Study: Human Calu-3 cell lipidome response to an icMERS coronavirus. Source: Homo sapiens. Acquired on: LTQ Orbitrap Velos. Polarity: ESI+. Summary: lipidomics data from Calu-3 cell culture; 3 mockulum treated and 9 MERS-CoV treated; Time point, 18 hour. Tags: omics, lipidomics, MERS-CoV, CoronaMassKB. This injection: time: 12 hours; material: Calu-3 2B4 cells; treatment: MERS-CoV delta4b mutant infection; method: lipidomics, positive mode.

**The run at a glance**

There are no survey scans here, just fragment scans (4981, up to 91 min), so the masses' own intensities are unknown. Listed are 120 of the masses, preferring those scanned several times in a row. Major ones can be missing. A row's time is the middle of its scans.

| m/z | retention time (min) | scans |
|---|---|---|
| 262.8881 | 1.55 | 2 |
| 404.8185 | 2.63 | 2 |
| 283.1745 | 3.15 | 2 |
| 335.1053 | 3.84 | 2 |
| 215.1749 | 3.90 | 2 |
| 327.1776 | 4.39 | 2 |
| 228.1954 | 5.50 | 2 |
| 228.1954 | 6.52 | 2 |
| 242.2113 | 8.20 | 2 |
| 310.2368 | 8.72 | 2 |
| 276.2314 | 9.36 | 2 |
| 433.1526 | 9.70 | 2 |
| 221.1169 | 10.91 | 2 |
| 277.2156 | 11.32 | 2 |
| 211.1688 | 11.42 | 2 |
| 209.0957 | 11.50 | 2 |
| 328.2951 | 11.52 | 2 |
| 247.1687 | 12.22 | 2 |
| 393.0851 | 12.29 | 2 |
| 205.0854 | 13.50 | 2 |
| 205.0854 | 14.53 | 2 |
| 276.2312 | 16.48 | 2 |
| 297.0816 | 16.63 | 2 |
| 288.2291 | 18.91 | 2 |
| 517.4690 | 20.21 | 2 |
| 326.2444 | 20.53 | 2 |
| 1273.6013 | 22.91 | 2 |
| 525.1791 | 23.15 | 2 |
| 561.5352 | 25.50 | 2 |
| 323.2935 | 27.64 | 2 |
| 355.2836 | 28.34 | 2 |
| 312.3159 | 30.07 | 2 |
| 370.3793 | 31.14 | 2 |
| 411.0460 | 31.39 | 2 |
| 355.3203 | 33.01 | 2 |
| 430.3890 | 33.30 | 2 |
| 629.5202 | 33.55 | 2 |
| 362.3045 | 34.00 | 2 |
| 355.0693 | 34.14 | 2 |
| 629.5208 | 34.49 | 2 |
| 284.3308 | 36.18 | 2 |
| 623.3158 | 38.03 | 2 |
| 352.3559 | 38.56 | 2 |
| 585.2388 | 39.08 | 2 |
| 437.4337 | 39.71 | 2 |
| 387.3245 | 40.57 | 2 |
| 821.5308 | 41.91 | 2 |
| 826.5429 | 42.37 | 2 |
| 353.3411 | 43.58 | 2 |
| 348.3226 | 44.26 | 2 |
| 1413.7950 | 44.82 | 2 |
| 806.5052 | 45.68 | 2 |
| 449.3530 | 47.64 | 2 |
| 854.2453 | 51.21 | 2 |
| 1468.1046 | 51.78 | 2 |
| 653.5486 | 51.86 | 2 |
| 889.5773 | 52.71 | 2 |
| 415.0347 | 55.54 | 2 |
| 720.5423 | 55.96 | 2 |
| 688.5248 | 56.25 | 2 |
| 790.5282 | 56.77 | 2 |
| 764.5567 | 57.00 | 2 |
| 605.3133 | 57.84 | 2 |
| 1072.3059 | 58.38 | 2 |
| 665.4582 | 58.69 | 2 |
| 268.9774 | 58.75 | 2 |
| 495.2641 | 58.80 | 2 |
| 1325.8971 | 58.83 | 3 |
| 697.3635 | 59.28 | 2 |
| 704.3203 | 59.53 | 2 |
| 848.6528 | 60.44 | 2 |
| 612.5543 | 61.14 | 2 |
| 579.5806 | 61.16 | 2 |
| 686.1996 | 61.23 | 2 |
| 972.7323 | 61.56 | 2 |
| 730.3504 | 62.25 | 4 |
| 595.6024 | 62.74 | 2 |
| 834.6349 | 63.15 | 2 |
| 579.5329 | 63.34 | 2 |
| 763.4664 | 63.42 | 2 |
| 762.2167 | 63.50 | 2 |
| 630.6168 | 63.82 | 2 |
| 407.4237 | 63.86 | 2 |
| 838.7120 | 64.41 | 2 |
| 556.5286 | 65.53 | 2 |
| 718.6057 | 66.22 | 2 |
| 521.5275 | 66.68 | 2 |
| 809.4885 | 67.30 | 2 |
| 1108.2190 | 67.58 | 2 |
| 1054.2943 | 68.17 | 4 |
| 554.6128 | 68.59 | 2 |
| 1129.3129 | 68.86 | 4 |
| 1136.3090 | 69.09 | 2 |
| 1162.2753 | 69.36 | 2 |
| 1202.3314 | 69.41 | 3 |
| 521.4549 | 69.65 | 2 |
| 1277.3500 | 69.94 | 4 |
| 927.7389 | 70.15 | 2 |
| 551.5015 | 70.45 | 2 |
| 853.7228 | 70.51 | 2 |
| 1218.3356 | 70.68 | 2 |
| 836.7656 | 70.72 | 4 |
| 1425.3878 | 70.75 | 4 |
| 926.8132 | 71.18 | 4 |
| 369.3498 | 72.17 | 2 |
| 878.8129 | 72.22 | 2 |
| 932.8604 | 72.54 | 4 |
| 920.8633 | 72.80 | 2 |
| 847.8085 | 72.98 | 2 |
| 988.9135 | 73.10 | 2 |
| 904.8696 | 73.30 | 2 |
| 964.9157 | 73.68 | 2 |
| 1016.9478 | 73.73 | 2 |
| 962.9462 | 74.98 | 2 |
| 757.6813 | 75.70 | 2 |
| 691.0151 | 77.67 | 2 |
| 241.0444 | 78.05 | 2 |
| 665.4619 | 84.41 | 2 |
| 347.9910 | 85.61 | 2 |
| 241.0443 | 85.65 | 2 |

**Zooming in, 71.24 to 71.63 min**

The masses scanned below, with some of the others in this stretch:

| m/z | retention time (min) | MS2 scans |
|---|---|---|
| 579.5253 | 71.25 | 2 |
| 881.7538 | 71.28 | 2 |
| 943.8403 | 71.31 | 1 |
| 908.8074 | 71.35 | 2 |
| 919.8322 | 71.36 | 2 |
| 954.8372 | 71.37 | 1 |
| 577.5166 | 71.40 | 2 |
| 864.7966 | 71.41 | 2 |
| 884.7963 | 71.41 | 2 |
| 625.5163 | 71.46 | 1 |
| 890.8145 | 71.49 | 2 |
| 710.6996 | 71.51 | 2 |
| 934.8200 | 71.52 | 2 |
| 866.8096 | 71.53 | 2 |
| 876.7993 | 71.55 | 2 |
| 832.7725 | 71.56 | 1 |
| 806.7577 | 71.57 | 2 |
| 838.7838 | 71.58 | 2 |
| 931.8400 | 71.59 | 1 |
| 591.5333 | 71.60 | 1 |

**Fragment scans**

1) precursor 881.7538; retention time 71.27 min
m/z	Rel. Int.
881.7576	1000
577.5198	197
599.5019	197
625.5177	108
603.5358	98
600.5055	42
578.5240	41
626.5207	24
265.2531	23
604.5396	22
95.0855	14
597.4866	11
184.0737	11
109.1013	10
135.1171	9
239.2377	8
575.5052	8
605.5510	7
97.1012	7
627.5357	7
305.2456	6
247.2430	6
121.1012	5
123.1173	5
Likely formula C55H102O6 ([M+Na]+, ion C55H102NaO6+). (p = 0.95). Likely class: Glycerolipids.
Annotated peaks: 95.0855 C7H11+ | 109.1013 C8H13+ | 135.1171 C10H15+ | 239.2377 C16H31O+ | 265.2531 C18H33O+ | 575.5052 C37H67O4+ | 597.4866 C37H66NaO4+ | 603.5358 C39H71O4+ | 625.5177 C39H70NaO4+ | 881.7576 C55H102NaO6+ precursor

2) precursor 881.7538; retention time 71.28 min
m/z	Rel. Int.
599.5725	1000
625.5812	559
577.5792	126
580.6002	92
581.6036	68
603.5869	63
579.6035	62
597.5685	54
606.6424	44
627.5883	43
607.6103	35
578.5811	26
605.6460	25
Likely formula C55H102O6 ([M+Na]+, ion C55H102NaO6+). (p = 0.90). Likely class: Glycerolipids. A better scan would help confirm this.
Annotated peaks: 581.6036 C42H77+ | 599.5725 C39H76NaO2+

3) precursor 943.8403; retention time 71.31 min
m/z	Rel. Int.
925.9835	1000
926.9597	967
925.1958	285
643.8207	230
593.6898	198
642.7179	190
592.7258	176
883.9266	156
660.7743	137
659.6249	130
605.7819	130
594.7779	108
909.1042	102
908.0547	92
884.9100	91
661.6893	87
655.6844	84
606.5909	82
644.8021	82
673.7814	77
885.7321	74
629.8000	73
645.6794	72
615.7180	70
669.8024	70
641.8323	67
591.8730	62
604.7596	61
Best ion formula, uncertain: C59H111N2O6+. This ion alone may not settle the call.

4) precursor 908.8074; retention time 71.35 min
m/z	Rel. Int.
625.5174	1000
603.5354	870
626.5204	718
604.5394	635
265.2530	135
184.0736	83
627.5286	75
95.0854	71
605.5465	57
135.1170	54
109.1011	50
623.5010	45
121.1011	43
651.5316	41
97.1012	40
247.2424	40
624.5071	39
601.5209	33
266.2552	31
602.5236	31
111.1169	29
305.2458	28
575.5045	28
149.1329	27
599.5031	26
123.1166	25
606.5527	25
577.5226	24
By mass alone: 135.1170 C10H15+, 95.0854 C7H11+.

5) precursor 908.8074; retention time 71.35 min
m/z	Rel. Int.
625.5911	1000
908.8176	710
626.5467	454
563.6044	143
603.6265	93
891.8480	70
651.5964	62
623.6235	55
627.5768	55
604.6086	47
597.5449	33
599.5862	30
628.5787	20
Best ion formula, uncertain: C59H106NO5+. This ion alone may not settle the call. (p = 0.52).
Annotated peaks: 625.5911 C43H77O2+ | 908.8176 C59H106NO5+ precursor

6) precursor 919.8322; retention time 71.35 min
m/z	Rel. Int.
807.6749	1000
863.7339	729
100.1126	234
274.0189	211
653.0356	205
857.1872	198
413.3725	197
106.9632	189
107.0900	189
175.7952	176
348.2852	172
Best ion formula, uncertain: C57H109N2O6+. What was isolated is the M+2 isotope of that ion.

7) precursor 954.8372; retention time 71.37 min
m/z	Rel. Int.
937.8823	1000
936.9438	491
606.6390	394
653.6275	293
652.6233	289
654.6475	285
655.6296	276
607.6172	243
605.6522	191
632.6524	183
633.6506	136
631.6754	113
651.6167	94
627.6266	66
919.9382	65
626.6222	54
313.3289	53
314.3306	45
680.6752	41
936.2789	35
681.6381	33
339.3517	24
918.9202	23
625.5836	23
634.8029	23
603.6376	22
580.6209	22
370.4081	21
Composition C61H110NO6+; not identified further. What was isolated is the M+2 isotope of that ion.

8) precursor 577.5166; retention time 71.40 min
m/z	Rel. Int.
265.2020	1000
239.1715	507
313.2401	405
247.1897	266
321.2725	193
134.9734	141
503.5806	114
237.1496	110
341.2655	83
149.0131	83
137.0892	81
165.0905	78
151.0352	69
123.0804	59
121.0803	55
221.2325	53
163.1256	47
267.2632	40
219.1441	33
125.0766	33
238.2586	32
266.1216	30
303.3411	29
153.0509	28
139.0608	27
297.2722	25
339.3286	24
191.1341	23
Best ion formula, uncertain: C37H69O4+. A better scan would help confirm this. Much of the strong signal is not assigned to this ion.

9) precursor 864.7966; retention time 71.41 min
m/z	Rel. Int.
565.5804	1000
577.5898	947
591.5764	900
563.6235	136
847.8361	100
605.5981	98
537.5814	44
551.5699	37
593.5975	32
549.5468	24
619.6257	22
Composition C54H106NO6+; not identified further. A better scan would help confirm this.

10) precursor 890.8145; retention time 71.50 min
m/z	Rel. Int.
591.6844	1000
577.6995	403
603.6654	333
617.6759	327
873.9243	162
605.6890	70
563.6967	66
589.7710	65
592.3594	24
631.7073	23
Composition C56H108NO6+; not identified further. A better scan would help confirm this.

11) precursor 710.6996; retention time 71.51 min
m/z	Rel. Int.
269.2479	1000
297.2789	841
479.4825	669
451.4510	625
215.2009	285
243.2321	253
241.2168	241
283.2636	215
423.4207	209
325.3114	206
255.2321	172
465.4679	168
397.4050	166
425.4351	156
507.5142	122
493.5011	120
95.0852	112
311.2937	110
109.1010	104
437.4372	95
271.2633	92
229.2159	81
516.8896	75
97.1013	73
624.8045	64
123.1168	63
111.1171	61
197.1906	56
Likely formula C45H88O4 ([M+NH4]+, ion C45H92NO4+). (p = 0.75).
Annotated peaks: 95.0852 C7H11+ | 97.1013 C7H13+ | 109.1010 C8H13+ | 111.1171 C8H15+ | 123.1168 C9H15+ | 197.1906 C13H25O+ | 215.2009 C13H27O2+ | 229.2159 C14H29O2+ | 241.2168 C15H29O2+ | 243.2321 C15H31O2+ | 255.2321 C16H31O2+ | 269.2479 C17H33O2+ | 271.2633 C17H35O2+ | 283.2636 C18H35O2+ | 297.2789 C19H37O2+ | 311.2937 C20H39O2+ | 325.3114 C21H41O2+ | 397.4050 C26H53O2+ | 423.4207 C28H55O2+ | 425.4351 C28H57O2+ | 437.4372 C29H57O2+ | 451.4510 C30H59O2+ | 465.4679 C31H61O2+ | 479.4825 C32H63O2+ | 507.5142 C34H67O2+

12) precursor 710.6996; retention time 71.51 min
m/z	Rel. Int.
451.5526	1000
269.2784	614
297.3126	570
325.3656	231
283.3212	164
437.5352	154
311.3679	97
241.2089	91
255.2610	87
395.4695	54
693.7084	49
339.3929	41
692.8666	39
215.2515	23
Best ion formula, uncertain: C45H92NO4+. A better scan would help confirm this.

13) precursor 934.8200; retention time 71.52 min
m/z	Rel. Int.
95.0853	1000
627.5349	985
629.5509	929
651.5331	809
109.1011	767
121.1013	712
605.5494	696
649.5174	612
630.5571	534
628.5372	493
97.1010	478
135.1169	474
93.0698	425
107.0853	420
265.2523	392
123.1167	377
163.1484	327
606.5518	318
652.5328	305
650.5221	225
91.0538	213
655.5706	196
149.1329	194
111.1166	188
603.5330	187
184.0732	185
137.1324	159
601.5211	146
Best ion formula, uncertain: C61H108NO5+. This ion alone may not settle the call. (p = 0.72).
Annotated peaks: 91.0538 C7H7+ | 93.0698 C7H9+ | 95.0853 C7H11+ | 97.1010 C7H13+ | 107.0853 C8H11+ | 109.1011 C8H13+ | 111.1166 C8H15+ | 121.1013 C9H13+ | 123.1167 C9H15+ | 135.1169 C10H15+ | 137.1324 C10H17+ | 149.1329 C11H17+ | 163.1484 C12H19+ | 265.2523 C18H33O+ | 601.5211 C39H69O4+ | 603.5330 C39H71O4+ | 605.5494 C39H73O4+ | 627.5349 C41H71O4+ | 629.5509 C41H73O4+ | 630.5571 C41H74O4+• | 649.5174 C43H69O4+ | 651.5331 C43H71O4+ | 652.5328 C42H70NO4+

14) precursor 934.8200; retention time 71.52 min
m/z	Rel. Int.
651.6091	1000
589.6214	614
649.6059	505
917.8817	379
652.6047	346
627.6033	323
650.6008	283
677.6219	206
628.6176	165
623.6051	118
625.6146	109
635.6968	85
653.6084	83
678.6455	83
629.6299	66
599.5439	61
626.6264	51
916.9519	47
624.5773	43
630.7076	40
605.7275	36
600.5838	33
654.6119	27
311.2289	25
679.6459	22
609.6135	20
Best ion formula, uncertain: C61H108NO5+. A better scan would help confirm this. (p = 0.78).
Annotated peaks: 625.6146 C40H81O4+ | 626.6264 C43H80NO+ | 628.6176 C43H80O2+• | 650.6008 C45H78O2+• | 651.6091 C45H79O2+ | 652.6047 C44H78NO2+ | 677.6219 C47H81O2+

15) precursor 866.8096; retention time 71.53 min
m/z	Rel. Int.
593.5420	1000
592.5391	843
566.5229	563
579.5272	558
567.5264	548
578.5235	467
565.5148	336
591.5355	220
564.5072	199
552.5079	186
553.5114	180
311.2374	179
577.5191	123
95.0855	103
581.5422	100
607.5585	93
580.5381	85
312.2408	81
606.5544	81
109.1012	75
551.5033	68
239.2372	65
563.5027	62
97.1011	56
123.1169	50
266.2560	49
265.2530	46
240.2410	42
Best ion formula, uncertain: C54H106NO6+. What was isolated is the M+2 isotope of that ion.

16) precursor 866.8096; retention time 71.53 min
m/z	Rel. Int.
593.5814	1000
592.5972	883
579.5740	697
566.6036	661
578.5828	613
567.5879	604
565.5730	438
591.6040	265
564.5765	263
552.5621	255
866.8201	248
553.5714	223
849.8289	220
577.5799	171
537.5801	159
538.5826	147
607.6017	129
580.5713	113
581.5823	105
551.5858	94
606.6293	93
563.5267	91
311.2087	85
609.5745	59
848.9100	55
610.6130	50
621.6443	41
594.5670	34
Best ion formula, uncertain: C54H106NO6+. What was isolated is the M+2 isotope of that ion.

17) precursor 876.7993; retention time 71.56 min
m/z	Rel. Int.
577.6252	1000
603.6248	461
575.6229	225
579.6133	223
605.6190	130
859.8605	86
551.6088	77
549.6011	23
Composition C55H106NO6+; not identified further. A better scan would help confirm this.

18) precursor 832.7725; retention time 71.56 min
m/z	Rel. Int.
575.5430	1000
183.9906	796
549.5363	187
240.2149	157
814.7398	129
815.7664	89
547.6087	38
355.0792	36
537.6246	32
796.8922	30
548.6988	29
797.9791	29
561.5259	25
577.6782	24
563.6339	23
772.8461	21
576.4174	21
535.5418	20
Best ion formula, uncertain: C53H102NO5+. A better scan would help confirm this.

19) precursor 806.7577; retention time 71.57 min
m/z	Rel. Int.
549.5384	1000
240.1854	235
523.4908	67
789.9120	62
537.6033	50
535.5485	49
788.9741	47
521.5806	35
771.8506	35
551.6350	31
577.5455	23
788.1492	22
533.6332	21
Best ion formula, uncertain: C51H100NO5+. Much of the strong signal is not assigned to this ion.

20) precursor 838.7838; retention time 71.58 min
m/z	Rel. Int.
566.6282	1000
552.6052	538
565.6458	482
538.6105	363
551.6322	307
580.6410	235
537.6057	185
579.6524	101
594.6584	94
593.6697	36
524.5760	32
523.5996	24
Best ion formula, uncertain: C52H104NO6+.

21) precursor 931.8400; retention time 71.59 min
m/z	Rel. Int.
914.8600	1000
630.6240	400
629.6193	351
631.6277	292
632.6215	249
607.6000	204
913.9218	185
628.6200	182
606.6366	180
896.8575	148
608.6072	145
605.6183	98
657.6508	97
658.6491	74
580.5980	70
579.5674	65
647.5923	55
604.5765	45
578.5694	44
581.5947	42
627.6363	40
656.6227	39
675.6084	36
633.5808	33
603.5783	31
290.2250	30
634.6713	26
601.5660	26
Best ion formula, uncertain: C58H111N2O6+. This ion alone may not settle the call.

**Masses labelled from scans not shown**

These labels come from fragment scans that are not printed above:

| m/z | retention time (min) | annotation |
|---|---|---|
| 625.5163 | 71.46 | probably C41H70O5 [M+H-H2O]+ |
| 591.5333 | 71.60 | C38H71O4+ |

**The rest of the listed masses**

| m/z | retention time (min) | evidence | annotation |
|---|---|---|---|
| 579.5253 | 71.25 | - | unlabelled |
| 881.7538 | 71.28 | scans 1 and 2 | probably C55H102O6 [M+Na]+ |
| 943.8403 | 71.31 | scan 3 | tentatively C59H111N2O6+ |
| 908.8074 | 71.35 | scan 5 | tentatively C59H106NO5+ |
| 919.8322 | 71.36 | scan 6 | perhaps an isotope peak of C57H109N2O6+ |
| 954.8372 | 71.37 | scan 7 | perhaps an isotope peak of C61H110NO6+ |
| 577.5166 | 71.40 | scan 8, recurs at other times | tentatively C37H69O4+ (the spectrum may be mixed) (perhaps background, or a peak's tail) |
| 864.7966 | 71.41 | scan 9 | probably C54H106NO6+ |
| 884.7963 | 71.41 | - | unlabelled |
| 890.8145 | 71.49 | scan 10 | probably C56H108NO6+ |
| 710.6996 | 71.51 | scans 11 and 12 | probably C45H88O4 [M+NH4]+ |
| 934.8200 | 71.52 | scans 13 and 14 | tentatively C61H108NO5+ |
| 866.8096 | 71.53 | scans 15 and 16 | perhaps an isotope peak of C54H106NO6+ |
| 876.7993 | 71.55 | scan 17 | probably C55H106NO6+ |
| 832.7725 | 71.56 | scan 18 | tentatively C53H102NO5+ |
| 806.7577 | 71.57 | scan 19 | tentatively C51H100NO5+ (the spectrum may be mixed) |
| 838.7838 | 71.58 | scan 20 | tentatively C52H104NO6+ |
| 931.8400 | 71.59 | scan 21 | tentatively C58H111N2O6+ |